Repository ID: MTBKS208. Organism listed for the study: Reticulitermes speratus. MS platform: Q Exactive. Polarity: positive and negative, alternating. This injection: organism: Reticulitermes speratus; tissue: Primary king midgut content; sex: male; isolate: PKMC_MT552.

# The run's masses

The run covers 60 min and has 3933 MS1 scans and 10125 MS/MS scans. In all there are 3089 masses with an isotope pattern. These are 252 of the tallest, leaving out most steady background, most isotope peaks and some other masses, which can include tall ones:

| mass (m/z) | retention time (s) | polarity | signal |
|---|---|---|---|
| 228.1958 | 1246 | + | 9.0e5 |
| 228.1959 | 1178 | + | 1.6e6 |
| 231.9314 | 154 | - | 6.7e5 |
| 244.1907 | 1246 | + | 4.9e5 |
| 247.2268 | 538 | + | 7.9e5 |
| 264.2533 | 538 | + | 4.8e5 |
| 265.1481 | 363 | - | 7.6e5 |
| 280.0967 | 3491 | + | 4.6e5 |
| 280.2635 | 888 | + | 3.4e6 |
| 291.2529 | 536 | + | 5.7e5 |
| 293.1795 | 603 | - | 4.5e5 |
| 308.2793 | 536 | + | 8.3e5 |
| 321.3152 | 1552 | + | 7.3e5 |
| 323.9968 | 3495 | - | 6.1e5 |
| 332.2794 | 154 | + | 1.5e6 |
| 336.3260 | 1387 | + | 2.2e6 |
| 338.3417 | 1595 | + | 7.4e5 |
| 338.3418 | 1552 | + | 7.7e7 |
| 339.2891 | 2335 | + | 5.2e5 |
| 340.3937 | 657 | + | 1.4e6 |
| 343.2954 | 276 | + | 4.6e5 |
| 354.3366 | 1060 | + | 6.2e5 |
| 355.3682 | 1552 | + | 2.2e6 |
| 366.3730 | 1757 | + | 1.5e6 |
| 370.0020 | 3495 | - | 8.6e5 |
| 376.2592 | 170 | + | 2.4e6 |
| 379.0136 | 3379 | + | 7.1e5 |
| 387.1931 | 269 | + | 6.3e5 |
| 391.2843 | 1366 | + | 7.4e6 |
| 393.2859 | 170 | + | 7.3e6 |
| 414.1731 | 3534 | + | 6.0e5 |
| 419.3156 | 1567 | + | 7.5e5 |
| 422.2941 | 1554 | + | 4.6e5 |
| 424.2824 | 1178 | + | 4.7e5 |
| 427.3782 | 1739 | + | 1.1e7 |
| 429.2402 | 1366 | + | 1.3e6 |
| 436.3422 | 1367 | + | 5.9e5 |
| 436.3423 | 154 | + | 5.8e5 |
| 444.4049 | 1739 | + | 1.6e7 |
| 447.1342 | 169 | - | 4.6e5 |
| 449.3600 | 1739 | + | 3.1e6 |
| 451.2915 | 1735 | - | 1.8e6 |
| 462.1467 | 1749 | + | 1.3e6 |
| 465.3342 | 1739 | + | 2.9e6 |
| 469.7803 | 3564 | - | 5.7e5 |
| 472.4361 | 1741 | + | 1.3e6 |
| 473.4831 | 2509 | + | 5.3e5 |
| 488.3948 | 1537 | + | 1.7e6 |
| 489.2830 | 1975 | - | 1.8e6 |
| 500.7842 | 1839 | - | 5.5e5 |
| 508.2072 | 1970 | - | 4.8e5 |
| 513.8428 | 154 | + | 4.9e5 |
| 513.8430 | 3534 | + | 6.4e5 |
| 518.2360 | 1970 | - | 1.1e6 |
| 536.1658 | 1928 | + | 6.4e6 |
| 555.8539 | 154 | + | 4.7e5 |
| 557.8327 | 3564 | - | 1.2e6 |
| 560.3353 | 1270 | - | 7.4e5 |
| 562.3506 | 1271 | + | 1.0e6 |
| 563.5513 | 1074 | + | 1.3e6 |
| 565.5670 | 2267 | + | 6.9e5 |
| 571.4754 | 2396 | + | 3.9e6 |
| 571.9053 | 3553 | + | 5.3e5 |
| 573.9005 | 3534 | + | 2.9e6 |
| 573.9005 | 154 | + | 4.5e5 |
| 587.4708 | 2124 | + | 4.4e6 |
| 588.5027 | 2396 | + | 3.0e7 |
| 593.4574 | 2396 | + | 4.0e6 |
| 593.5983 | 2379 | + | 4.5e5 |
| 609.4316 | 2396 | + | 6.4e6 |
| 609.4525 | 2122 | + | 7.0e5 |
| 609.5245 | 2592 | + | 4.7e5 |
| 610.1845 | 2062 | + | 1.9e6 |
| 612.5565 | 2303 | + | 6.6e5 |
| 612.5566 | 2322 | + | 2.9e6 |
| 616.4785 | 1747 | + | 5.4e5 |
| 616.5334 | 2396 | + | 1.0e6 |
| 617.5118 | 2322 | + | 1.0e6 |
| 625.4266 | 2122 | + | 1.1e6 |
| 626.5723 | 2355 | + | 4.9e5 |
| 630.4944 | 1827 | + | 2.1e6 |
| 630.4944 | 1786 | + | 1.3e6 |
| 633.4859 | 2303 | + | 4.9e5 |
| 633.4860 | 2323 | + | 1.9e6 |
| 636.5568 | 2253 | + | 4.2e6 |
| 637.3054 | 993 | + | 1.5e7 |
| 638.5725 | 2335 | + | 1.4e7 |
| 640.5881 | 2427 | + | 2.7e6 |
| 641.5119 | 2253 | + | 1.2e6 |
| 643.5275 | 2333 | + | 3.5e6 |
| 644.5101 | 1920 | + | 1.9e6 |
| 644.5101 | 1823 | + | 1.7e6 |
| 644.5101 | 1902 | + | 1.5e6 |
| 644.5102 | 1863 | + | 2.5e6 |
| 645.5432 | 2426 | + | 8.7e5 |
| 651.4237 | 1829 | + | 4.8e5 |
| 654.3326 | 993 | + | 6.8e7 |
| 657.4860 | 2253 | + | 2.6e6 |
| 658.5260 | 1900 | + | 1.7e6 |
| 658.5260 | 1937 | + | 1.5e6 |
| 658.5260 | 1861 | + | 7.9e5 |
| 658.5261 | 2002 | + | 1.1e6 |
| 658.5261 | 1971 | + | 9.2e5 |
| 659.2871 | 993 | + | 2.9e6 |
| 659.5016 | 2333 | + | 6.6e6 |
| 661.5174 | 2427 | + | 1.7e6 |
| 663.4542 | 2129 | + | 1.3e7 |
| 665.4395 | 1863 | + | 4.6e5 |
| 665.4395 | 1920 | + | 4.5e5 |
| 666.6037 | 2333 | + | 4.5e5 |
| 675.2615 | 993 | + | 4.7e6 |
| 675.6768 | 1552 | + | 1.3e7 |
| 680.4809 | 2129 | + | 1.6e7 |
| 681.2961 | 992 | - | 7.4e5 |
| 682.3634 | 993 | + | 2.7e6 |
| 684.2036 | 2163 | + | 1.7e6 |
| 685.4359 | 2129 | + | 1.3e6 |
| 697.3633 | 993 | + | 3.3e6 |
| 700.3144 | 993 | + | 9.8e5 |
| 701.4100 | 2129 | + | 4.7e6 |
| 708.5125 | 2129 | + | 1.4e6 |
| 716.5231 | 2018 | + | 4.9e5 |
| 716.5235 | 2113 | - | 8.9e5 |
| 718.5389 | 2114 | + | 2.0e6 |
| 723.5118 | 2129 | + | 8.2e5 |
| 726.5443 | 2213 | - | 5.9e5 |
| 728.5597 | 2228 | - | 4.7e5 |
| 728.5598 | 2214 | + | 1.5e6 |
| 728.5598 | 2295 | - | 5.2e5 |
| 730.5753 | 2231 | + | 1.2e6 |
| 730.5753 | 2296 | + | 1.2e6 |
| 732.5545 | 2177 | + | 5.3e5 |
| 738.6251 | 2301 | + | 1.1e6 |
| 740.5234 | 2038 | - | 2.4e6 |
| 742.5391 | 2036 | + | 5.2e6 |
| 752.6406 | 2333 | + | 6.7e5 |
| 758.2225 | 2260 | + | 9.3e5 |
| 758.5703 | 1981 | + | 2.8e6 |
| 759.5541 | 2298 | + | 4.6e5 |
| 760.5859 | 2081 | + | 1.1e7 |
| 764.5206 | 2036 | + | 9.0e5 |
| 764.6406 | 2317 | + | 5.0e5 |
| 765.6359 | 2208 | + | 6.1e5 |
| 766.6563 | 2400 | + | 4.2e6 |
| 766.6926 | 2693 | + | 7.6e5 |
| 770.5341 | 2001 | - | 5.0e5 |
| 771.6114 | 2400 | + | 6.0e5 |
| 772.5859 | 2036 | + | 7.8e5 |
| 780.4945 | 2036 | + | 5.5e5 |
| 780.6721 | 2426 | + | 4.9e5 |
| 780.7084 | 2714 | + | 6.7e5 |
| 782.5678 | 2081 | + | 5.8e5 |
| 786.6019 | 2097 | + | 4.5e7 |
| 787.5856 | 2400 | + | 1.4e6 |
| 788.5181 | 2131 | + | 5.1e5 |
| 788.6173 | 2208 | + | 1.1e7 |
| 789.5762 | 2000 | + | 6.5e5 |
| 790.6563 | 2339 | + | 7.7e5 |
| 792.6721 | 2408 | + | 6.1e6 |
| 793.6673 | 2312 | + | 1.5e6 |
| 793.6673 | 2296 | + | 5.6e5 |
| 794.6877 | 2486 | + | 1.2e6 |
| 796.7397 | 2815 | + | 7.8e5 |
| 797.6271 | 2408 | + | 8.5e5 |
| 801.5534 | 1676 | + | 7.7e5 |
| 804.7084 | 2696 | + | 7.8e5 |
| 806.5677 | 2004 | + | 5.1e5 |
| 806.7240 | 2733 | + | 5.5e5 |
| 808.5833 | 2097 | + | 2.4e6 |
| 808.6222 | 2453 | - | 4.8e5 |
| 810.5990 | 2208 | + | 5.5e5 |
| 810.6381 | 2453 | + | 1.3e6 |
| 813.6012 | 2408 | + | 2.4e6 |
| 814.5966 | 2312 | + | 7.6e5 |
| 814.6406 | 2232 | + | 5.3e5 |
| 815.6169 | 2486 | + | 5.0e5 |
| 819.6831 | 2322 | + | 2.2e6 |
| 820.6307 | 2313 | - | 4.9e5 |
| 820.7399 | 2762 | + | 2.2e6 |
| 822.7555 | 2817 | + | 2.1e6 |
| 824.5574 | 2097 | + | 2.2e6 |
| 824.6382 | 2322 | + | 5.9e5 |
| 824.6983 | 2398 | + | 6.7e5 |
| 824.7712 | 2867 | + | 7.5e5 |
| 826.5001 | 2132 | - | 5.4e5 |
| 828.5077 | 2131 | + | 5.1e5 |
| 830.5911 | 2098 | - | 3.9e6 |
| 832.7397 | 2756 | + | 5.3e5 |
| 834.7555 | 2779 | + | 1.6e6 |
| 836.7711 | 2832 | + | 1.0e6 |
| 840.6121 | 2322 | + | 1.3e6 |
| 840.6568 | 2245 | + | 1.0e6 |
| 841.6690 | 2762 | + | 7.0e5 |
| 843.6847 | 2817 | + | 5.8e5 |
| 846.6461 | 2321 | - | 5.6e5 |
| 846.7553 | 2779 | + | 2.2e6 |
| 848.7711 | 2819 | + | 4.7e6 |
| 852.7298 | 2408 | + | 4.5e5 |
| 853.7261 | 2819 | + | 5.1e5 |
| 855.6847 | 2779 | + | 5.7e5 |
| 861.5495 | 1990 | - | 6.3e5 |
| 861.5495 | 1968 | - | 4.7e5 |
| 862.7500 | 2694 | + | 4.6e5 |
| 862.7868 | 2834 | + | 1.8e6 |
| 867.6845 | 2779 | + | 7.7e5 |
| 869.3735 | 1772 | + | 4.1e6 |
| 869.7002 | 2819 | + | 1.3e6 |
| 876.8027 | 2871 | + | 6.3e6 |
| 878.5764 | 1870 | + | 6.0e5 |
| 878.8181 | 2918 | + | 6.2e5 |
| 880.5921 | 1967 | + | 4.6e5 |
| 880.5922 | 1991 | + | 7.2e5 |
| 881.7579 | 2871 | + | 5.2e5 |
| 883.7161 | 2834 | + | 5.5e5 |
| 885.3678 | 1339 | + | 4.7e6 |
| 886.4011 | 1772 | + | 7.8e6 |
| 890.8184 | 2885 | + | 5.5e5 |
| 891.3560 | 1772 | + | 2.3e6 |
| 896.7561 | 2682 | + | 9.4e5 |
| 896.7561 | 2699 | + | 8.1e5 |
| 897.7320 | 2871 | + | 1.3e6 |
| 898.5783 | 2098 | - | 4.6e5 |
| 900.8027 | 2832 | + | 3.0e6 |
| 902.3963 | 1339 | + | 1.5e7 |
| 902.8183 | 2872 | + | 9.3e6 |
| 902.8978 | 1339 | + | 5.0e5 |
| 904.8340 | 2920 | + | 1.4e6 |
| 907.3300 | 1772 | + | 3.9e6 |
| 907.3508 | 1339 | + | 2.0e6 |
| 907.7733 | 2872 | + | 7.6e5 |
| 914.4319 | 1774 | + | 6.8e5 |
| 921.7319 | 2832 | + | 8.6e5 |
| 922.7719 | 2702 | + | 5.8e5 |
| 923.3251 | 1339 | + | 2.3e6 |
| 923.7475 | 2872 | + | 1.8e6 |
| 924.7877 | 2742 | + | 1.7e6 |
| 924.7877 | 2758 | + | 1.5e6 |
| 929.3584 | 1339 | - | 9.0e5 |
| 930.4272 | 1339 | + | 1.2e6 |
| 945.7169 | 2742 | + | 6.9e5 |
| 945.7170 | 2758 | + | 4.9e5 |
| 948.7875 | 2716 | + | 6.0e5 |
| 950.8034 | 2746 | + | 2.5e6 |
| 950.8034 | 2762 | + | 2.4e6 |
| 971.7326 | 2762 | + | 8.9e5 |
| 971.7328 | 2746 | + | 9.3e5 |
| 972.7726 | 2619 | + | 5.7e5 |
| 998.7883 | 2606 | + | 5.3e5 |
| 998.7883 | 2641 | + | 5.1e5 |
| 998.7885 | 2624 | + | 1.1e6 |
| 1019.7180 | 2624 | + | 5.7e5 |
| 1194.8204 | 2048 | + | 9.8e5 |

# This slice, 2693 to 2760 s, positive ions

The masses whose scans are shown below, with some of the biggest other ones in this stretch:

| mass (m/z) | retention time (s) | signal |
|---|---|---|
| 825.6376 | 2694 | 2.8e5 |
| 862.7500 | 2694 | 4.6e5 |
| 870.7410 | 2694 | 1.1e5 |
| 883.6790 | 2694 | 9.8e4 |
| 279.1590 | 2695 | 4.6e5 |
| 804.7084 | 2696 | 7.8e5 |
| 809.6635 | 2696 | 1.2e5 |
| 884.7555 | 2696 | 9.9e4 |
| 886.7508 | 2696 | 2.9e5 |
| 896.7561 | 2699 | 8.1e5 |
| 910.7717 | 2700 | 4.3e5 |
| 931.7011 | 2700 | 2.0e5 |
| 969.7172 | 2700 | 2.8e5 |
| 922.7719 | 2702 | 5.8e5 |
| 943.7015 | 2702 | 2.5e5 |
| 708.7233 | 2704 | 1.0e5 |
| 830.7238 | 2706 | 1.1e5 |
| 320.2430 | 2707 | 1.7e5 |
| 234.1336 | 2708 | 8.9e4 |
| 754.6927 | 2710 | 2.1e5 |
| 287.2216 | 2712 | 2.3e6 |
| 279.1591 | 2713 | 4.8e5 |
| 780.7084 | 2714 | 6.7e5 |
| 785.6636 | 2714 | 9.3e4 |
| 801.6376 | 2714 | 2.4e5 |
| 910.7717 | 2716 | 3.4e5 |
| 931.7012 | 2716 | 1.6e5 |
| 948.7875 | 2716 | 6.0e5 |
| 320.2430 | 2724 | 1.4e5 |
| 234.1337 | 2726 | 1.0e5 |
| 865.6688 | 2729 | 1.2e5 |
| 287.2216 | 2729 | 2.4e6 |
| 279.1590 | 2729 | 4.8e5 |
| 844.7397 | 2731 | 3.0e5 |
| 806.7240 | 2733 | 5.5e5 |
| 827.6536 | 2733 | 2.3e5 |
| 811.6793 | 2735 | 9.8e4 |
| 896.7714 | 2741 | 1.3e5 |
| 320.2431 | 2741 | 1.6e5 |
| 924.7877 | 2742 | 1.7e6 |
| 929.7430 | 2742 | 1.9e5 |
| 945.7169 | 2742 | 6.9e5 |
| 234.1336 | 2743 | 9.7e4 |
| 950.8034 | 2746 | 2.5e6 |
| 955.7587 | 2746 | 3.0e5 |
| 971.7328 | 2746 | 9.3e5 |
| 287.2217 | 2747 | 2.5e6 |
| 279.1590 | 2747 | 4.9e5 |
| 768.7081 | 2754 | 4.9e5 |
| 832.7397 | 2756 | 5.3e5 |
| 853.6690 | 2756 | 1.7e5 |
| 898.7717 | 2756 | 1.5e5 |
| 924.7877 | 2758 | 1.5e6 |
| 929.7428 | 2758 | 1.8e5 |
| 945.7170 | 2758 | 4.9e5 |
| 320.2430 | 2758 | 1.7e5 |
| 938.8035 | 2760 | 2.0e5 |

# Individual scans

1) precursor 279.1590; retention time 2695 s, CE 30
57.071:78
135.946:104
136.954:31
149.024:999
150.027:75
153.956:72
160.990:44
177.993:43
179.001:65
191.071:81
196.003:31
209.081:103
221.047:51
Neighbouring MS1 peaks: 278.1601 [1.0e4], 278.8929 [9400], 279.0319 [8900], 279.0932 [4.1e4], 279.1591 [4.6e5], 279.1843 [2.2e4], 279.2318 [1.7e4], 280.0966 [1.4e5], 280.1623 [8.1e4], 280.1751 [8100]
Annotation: Likely formula C16H22O4 ([M+H]+, ion C16H23O4+). Estimated probability 1.00. Class: Benzene and substituted derivatives.
Annotated peaks: m/z 209.081 C11H13O4+; m/z 191.071 C11H11O3+; m/z 149.024 C8H5O3+; m/z 57.071 C4H9+

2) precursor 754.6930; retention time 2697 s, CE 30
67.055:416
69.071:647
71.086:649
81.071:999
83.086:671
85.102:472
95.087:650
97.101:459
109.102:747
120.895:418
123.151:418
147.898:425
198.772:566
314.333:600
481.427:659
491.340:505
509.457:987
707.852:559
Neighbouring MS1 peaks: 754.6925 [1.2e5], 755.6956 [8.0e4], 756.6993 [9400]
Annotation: Ion formula probably C46H92NO6+.
Annotated peaks: m/z 509.457 C32H61O4+; m/z 481.427 C30H57O4+; m/z 109.102 C8H13+; m/z 97.101 C7H13+; m/z 95.087 C7H11+; m/z 85.102 C6H13+; m/z 83.086 C6H11+; m/z 81.071 C6H9+; m/z 71.086 C5H11+; m/z 69.071 C5H9+; m/z 67.055 C5H7+

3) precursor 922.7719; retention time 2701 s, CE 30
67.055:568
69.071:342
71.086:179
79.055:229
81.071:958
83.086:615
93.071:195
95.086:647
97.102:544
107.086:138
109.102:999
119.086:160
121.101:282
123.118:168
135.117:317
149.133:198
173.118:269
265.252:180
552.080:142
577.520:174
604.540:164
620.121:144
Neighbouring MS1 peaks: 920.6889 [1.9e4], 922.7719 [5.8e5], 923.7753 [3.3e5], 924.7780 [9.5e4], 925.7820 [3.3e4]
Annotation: No confident match or formula.

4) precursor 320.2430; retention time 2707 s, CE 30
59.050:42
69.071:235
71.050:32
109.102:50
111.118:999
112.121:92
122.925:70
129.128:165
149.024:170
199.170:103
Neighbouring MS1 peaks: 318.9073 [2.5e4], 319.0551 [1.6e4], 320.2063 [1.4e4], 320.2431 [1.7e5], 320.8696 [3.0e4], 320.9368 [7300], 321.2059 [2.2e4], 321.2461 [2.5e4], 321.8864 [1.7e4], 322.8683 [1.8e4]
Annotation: Likely formula C16H30O5 ([M+NH4]+, ion C16H34NO5+). Estimated probability 0.95.
Annotated peaks: m/z 199.170 C12H23O2+; m/z 129.128 C8H17O+; m/z 111.118 C8H15+; m/z 109.102 C8H13+; m/z 69.071 C5H9+; m/z 59.050 C3H7O+

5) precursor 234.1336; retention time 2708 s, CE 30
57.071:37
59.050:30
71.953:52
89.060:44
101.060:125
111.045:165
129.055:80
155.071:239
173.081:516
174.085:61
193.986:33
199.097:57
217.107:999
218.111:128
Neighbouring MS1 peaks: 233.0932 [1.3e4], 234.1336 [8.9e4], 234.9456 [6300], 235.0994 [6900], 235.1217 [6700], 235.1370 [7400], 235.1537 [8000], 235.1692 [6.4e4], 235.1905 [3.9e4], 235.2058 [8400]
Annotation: Ion formula C10H20NO5+; adduct and structure open. Estimated probability 1.00.
Annotated peaks: m/z 217.107 C10H17O5+; m/z 199.097 C10H15O4+; m/z 173.081 C8H13O4+; m/z 155.071 C8H11O3+; m/z 129.055 C6H9O3+; m/z 111.045 C6H7O2+; m/z 101.060 C5H9O2+; m/z 89.060 C4H9O2+

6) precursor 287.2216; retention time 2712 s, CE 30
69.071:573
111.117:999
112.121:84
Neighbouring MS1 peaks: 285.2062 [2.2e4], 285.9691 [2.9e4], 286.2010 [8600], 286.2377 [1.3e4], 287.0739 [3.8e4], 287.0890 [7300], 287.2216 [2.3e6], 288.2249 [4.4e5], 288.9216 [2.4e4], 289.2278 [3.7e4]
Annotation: C16H30O4, seen as [M+H]+. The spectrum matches 2,2,4-Trimethyl-1,3-pentadienol diisobutyrate, CC(C)C(=O)OCC(C)(C)C(OC(=O)C(C)C)C(C)C (MSI level 2).
Annotated peaks: m/z 111.117 C8H15+; m/z 69.071 C5H9+

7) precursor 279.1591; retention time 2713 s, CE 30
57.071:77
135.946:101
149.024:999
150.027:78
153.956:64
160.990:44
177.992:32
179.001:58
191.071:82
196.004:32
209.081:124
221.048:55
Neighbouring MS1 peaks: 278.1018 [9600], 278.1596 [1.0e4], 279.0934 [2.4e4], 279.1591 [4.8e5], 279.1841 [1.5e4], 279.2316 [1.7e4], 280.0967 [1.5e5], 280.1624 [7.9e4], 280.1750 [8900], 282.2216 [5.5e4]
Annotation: Likely formula C16H22O4 ([M+H]+, ion C16H23O4+). Estimated probability 1.00.
Annotated peaks: m/z 209.081 C11H13O4+; m/z 191.071 C11H11O3+; m/z 149.024 C8H5O3+; m/z 57.071 C4H9+

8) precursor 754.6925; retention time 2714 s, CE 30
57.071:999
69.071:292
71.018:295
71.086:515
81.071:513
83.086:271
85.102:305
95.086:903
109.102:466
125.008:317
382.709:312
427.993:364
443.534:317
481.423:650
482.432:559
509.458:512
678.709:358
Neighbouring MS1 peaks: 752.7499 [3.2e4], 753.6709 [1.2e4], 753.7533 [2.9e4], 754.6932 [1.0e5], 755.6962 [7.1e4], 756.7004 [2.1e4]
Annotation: Ion formula probably C46H92NO6+.
Annotated peaks: m/z 509.458 C32H61O4+; m/z 109.102 C8H13+; m/z 95.086 C7H11+; m/z 85.102 C6H13+; m/z 83.086 C6H11+; m/z 81.071 C6H9+; m/z 71.086 C5H11+; m/z 69.071 C5H9+; m/z 57.071 C4H9+

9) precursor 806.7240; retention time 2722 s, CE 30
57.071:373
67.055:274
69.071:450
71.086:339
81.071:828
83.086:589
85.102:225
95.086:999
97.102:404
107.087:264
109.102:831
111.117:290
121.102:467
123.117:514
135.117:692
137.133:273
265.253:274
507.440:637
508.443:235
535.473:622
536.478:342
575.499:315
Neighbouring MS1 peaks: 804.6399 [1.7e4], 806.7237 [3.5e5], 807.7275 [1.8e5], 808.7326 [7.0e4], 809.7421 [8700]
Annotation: Ion formula probably C50H96NO6+.
Annotated peaks: m/z 535.473 C34H63O4+; m/z 265.253 C18H33O+; m/z 137.133 C10H17+; m/z 135.117 C10H15+; m/z 123.117 C9H15+; m/z 121.102 C9H13+; m/z 111.117 C8H15+; m/z 109.102 C8H13+; m/z 107.087 C8H11+; m/z 97.102 C7H13+; m/z 95.086 C7H11+; m/z 85.102 C6H13+; m/z 83.086 C6H11+; m/z 81.071 C6H9+; m/z 71.086 C5H11+; m/z 69.071 C5H9+; m/z 67.055 C5H7+; m/z 57.071 C4H9+

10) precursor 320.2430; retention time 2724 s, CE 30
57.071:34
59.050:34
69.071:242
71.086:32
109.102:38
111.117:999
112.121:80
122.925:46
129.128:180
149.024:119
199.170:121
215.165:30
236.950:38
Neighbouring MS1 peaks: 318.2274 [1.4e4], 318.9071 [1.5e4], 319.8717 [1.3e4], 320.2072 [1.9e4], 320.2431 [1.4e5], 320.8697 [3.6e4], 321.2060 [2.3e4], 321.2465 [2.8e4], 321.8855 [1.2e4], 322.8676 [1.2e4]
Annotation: Likely formula C16H30O5 ([M+NH4]+, ion C16H34NO5+). Estimated probability 0.95.
Annotated peaks: m/z 199.170 C12H23O2+; m/z 129.128 C8H17O+; m/z 111.117 C8H15+; m/z 69.071 C5H9+

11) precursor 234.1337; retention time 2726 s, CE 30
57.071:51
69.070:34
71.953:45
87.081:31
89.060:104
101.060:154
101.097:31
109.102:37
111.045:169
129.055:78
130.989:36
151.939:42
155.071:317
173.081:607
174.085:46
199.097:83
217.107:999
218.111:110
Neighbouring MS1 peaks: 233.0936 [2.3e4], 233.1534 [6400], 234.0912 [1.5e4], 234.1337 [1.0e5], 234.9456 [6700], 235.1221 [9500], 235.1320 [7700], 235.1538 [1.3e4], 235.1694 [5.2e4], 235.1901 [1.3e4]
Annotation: Ion formula C10H20NO5+; adduct and structure open. Estimated probability 1.00.
Annotated peaks: m/z 217.107 C10H17O5+; m/z 199.097 C10H15O4+; m/z 173.081 C8H13O4+; m/z 155.071 C8H11O3+; m/z 129.055 C6H9O3+; m/z 111.045 C6H7O2+; m/z 101.060 C5H9O2+; m/z 89.060 C4H9O2+; m/z 57.071 C4H9+

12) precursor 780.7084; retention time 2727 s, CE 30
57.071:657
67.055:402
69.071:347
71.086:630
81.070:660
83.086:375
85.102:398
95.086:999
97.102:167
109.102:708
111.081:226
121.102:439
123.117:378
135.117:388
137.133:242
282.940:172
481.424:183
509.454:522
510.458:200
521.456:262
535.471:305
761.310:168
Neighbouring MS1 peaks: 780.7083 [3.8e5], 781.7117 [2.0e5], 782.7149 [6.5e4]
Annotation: Likely formula C48H90O6 ([M+NH4]+, ion C48H94NO6+). Estimated probability 0.95. Class: Glycerolipids.
Annotated peaks: m/z 137.133 C10H17+; m/z 135.117 C10H15+; m/z 123.117 C9H15+; m/z 121.102 C9H13+; m/z 111.081 C7H11O+; m/z 109.102 C8H13+; m/z 97.102 C7H13+; m/z 95.086 C7H11+; m/z 85.102 C6H13+; m/z 83.086 C6H11+; m/z 81.070 C6H9+; m/z 71.086 C5H11+; m/z 69.071 C5H9+; m/z 67.055 C5H7+; m/z 57.071 C4H9+

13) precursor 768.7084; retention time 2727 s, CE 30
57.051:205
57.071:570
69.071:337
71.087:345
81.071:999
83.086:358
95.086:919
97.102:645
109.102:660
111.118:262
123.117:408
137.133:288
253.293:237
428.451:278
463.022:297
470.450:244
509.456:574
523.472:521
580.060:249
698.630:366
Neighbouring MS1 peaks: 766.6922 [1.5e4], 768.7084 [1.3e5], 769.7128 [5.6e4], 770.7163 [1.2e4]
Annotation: Ion formula C47H94NO6+; adduct and structure open. Estimated probability 1.00. Class: Glycerolipids.
Annotated peaks: m/z 698.630 C42H84NO6+; m/z 523.472 C33H63O4+; m/z 509.456 C32H61O4+; m/z 137.133 C10H17+; m/z 123.117 C9H15+; m/z 111.118 C8H15+; m/z 109.102 C8H13+; m/z 97.102 C7H13+; m/z 95.086 C7H11+; m/z 83.086 C6H11+; m/z 81.071 C6H9+; m/z 71.087 C5H11+; m/z 69.071 C5H9+; m/z 57.071 C4H9+

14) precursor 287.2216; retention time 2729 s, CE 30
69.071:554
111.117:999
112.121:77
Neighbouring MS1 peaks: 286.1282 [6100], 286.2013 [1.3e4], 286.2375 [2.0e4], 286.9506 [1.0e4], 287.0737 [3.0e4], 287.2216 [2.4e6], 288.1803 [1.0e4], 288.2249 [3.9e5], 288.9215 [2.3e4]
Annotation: [M+H]+, C16H30O4, CC(C)C(=O)OCC(C)(C)C(OC(=O)C(C)C)C(C)C, 2,2,4-Trimethyl-1,3-pentadienol diisobutyrate [level 2]. Class: Organic acids and derivatives > Carboxylic acids and derivatives.
Annotated peaks: m/z 111.117 C8H15+; m/z 69.071 C5H9+

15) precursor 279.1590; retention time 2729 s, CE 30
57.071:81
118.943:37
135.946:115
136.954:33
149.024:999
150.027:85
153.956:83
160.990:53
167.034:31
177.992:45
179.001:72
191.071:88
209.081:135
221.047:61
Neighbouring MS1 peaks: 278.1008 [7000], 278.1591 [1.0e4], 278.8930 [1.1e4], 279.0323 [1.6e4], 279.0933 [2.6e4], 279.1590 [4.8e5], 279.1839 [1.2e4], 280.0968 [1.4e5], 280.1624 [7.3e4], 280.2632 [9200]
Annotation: Likely formula C16H22O4 ([M+H]+, ion C16H23O4+). Estimated probability 1.00. Class: Benzene and substituted derivatives.
Annotated peaks: m/z 209.081 C11H13O4+; m/z 191.071 C11H11O3+; m/z 149.024 C8H5O3+; m/z 57.071 C4H9+

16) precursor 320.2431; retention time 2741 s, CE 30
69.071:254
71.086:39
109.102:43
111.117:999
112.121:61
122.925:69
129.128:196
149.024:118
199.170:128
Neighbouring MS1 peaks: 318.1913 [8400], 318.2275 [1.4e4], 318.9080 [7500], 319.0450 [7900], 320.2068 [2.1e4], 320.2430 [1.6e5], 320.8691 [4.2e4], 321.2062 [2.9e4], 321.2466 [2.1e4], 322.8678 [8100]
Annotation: Likely formula C16H30O5 ([M+NH4]+, ion C16H34NO5+). Estimated probability 0.95.
Annotated peaks: m/z 199.170 C12H23O2+; m/z 129.128 C8H17O+; m/z 111.117 C8H15+; m/z 109.102 C8H13+; m/z 69.071 C5H9+

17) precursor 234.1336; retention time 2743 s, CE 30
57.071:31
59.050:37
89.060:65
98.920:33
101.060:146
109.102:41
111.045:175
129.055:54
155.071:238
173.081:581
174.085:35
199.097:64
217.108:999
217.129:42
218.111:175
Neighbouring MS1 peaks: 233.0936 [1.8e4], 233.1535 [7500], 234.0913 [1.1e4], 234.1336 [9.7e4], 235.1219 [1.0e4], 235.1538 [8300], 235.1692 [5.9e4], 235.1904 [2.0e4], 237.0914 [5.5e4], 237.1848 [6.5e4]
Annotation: Ion formula C10H20NO5+; adduct and structure open. Estimated probability 1.00.
Annotated peaks: m/z 217.108 C10H17O5+; m/z 199.097 C10H15O4+; m/z 173.081 C8H13O4+; m/z 155.071 C8H11O3+; m/z 129.055 C6H9O3+; m/z 111.045 C6H7O2+; m/z 109.102 C8H13+; m/z 101.060 C5H9O2+; m/z 89.060 C4H9O2+

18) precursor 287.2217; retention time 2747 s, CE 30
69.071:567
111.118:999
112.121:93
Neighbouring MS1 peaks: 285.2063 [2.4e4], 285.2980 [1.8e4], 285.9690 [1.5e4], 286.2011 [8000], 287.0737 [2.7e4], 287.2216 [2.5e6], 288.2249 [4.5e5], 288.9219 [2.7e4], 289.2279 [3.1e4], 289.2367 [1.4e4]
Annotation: Neutral formula C16H30O4 ([M+H]+); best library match 2,2,4-Trimethyl-1,3-pentadienol diisobutyrate, SMILES CC(C)C(=O)OCC(C)(C)C(OC(=O)C(C)C)C(C)C.
Annotated peaks: m/z 111.118 C8H15+; m/z 69.071 C5H9+

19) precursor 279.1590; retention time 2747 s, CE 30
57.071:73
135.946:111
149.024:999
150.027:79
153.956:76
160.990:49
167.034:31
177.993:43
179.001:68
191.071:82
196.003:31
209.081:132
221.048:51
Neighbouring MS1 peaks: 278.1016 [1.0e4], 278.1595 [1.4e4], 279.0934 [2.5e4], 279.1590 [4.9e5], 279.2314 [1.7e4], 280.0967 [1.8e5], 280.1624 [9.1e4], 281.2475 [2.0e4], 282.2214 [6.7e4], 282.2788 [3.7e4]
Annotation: Likely formula C16H22O4 ([M+H]+, ion C16H23O4+). Estimated probability 1.00. Class: Benzene and substituted derivatives.
Annotated peaks: m/z 209.081 C11H13O4+; m/z 191.071 C11H11O3+; m/z 149.024 C8H5O3+; m/z 57.071 C4H9+

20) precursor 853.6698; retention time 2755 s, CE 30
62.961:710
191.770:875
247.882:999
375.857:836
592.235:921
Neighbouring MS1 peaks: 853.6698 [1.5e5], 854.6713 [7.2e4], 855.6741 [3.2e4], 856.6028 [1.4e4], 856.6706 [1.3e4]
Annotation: Ion formula C52H94KO6+; adduct and structure open. Another ion of the same compound would help confirm this. Much of the strong signal is not assigned to this ion.

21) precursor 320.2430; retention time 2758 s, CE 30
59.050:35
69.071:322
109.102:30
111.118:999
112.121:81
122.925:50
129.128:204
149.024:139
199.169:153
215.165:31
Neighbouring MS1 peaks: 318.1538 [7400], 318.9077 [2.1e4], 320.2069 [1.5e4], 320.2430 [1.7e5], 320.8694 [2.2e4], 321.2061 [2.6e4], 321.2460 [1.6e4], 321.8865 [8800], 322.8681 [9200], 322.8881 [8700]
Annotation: Likely formula C16H30O5 ([M+NH4]+, ion C16H34NO5+). Estimated probability 0.95.
Annotated peaks: m/z 199.169 C12H23O2+; m/z 129.128 C8H17O+; m/z 111.118 C8H15+; m/z 69.071 C5H9+

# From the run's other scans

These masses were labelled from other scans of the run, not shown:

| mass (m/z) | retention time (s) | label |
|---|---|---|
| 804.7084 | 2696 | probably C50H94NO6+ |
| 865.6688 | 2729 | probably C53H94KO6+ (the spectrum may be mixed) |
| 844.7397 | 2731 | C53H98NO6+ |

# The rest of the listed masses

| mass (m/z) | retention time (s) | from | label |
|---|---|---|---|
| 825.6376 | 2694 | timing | probably [M+K]+ of the molecule that gives 804.7084 (C50H90O6) |
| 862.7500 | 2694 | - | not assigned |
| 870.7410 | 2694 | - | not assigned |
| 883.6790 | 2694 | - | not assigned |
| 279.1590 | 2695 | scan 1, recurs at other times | probably C16H22O4 [M+H]+ (perhaps background, or a peak's tail) |
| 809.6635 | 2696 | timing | probably [M+Na]+ of the molecule that gives 804.7084 (C50H90O6) |
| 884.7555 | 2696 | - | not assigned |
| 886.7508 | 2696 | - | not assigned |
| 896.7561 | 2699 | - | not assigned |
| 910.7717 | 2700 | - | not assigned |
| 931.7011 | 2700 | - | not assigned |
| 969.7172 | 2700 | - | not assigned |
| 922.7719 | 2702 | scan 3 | not assigned |
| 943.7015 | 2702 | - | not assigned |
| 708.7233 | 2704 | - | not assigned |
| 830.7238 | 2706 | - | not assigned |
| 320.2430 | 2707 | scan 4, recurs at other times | probably C16H30O5 [M+NH4]+ (perhaps background, or a peak's tail) |
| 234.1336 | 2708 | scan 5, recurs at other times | C10H20NO5+ (perhaps background, or a peak's tail) |
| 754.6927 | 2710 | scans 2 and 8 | tentatively C46H92NO6+ |
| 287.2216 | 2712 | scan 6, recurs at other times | putatively 2,2,4-Trimethyl-1,3-pentadienol diisobutyrate, C16H30O4 [M+H]+, usually a lab contaminant (perhaps background, or a peak's tail) |
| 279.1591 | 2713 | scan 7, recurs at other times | probably C16H22O4 [M+H]+ (perhaps background, or a peak's tail) |
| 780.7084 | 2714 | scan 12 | probably C48H90O6 [M+NH4]+ |
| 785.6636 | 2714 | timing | probably [M+Na]+ of the molecule that gives 780.7084 (C48H90O6) |
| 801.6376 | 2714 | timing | probably [M+K]+ of the molecule that gives 780.7084 (C48H90O6) |
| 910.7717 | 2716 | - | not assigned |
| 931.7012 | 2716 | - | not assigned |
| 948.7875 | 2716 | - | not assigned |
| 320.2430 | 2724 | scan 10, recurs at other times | probably C16H30O5 [M+NH4]+ (perhaps background, or a peak's tail) |
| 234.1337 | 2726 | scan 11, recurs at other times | C10H20NO5+ (perhaps background, or a peak's tail) |
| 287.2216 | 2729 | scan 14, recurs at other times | putatively 2,2,4-Trimethyl-1,3-pentadienol diisobutyrate, C16H30O4 [M+H]+, usually a lab contaminant (perhaps background, or a peak's tail) |
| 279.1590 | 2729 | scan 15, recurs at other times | probably C16H22O4 [M+H]+ (perhaps background, or a peak's tail) |
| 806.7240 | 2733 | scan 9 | tentatively C50H96NO6+, which with 811.6793 and 827.6536 fits [M+NH4]+ of C50H92O6 |
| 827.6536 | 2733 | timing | probably [M+K]+ of the molecule that gives 806.7240 (tentatively C50H92O6) |
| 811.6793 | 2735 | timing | probably [M+Na]+ of the molecule that gives 806.7240 (tentatively C50H92O6) |
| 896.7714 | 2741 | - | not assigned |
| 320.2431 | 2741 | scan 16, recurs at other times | probably C16H30O5 [M+NH4]+ (perhaps background, or a peak's tail) |
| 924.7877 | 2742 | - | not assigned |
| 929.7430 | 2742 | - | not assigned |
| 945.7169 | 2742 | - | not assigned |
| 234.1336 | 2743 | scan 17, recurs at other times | C10H20NO5+ (perhaps background, or a peak's tail) |
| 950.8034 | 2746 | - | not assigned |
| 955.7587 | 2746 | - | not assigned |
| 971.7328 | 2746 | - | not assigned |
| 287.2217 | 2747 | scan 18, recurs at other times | putatively 2,2,4-Trimethyl-1,3-pentadienol diisobutyrate, C16H30O4 [M+H]+, usually a lab contaminant (perhaps background, or a peak's tail) |
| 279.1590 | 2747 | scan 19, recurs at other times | probably C16H22O4 [M+H]+ (perhaps background, or a peak's tail) |
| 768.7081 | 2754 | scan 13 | C47H94NO6+ |
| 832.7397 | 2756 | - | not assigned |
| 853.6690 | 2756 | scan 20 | probably C52H94KO6+ (the spectrum may be mixed) |
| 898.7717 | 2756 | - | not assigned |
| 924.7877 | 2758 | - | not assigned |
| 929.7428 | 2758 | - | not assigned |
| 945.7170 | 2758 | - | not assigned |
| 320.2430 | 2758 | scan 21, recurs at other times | probably C16H30O5 [M+NH4]+ (perhaps background, or a peak's tail) |
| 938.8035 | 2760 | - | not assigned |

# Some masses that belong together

- At 2696 s, 3 masses probably come from one molecule, C50H90O6: 804.7084 [M+NH4]+, 809.6635 [M+Na]+ and 825.6376 [M+K]+.
- At 2714 s, 3 masses probably come from one molecule, C48H90O6: 780.7084 [M+NH4]+, 785.6636 [M+Na]+ and 801.6376 [M+K]+.
- At 2733 s, 3 masses probably come from one molecule, C50H92O6: 806.7240 [M+NH4]+, 811.6793 [M+Na]+ and 827.6536 [M+K]+.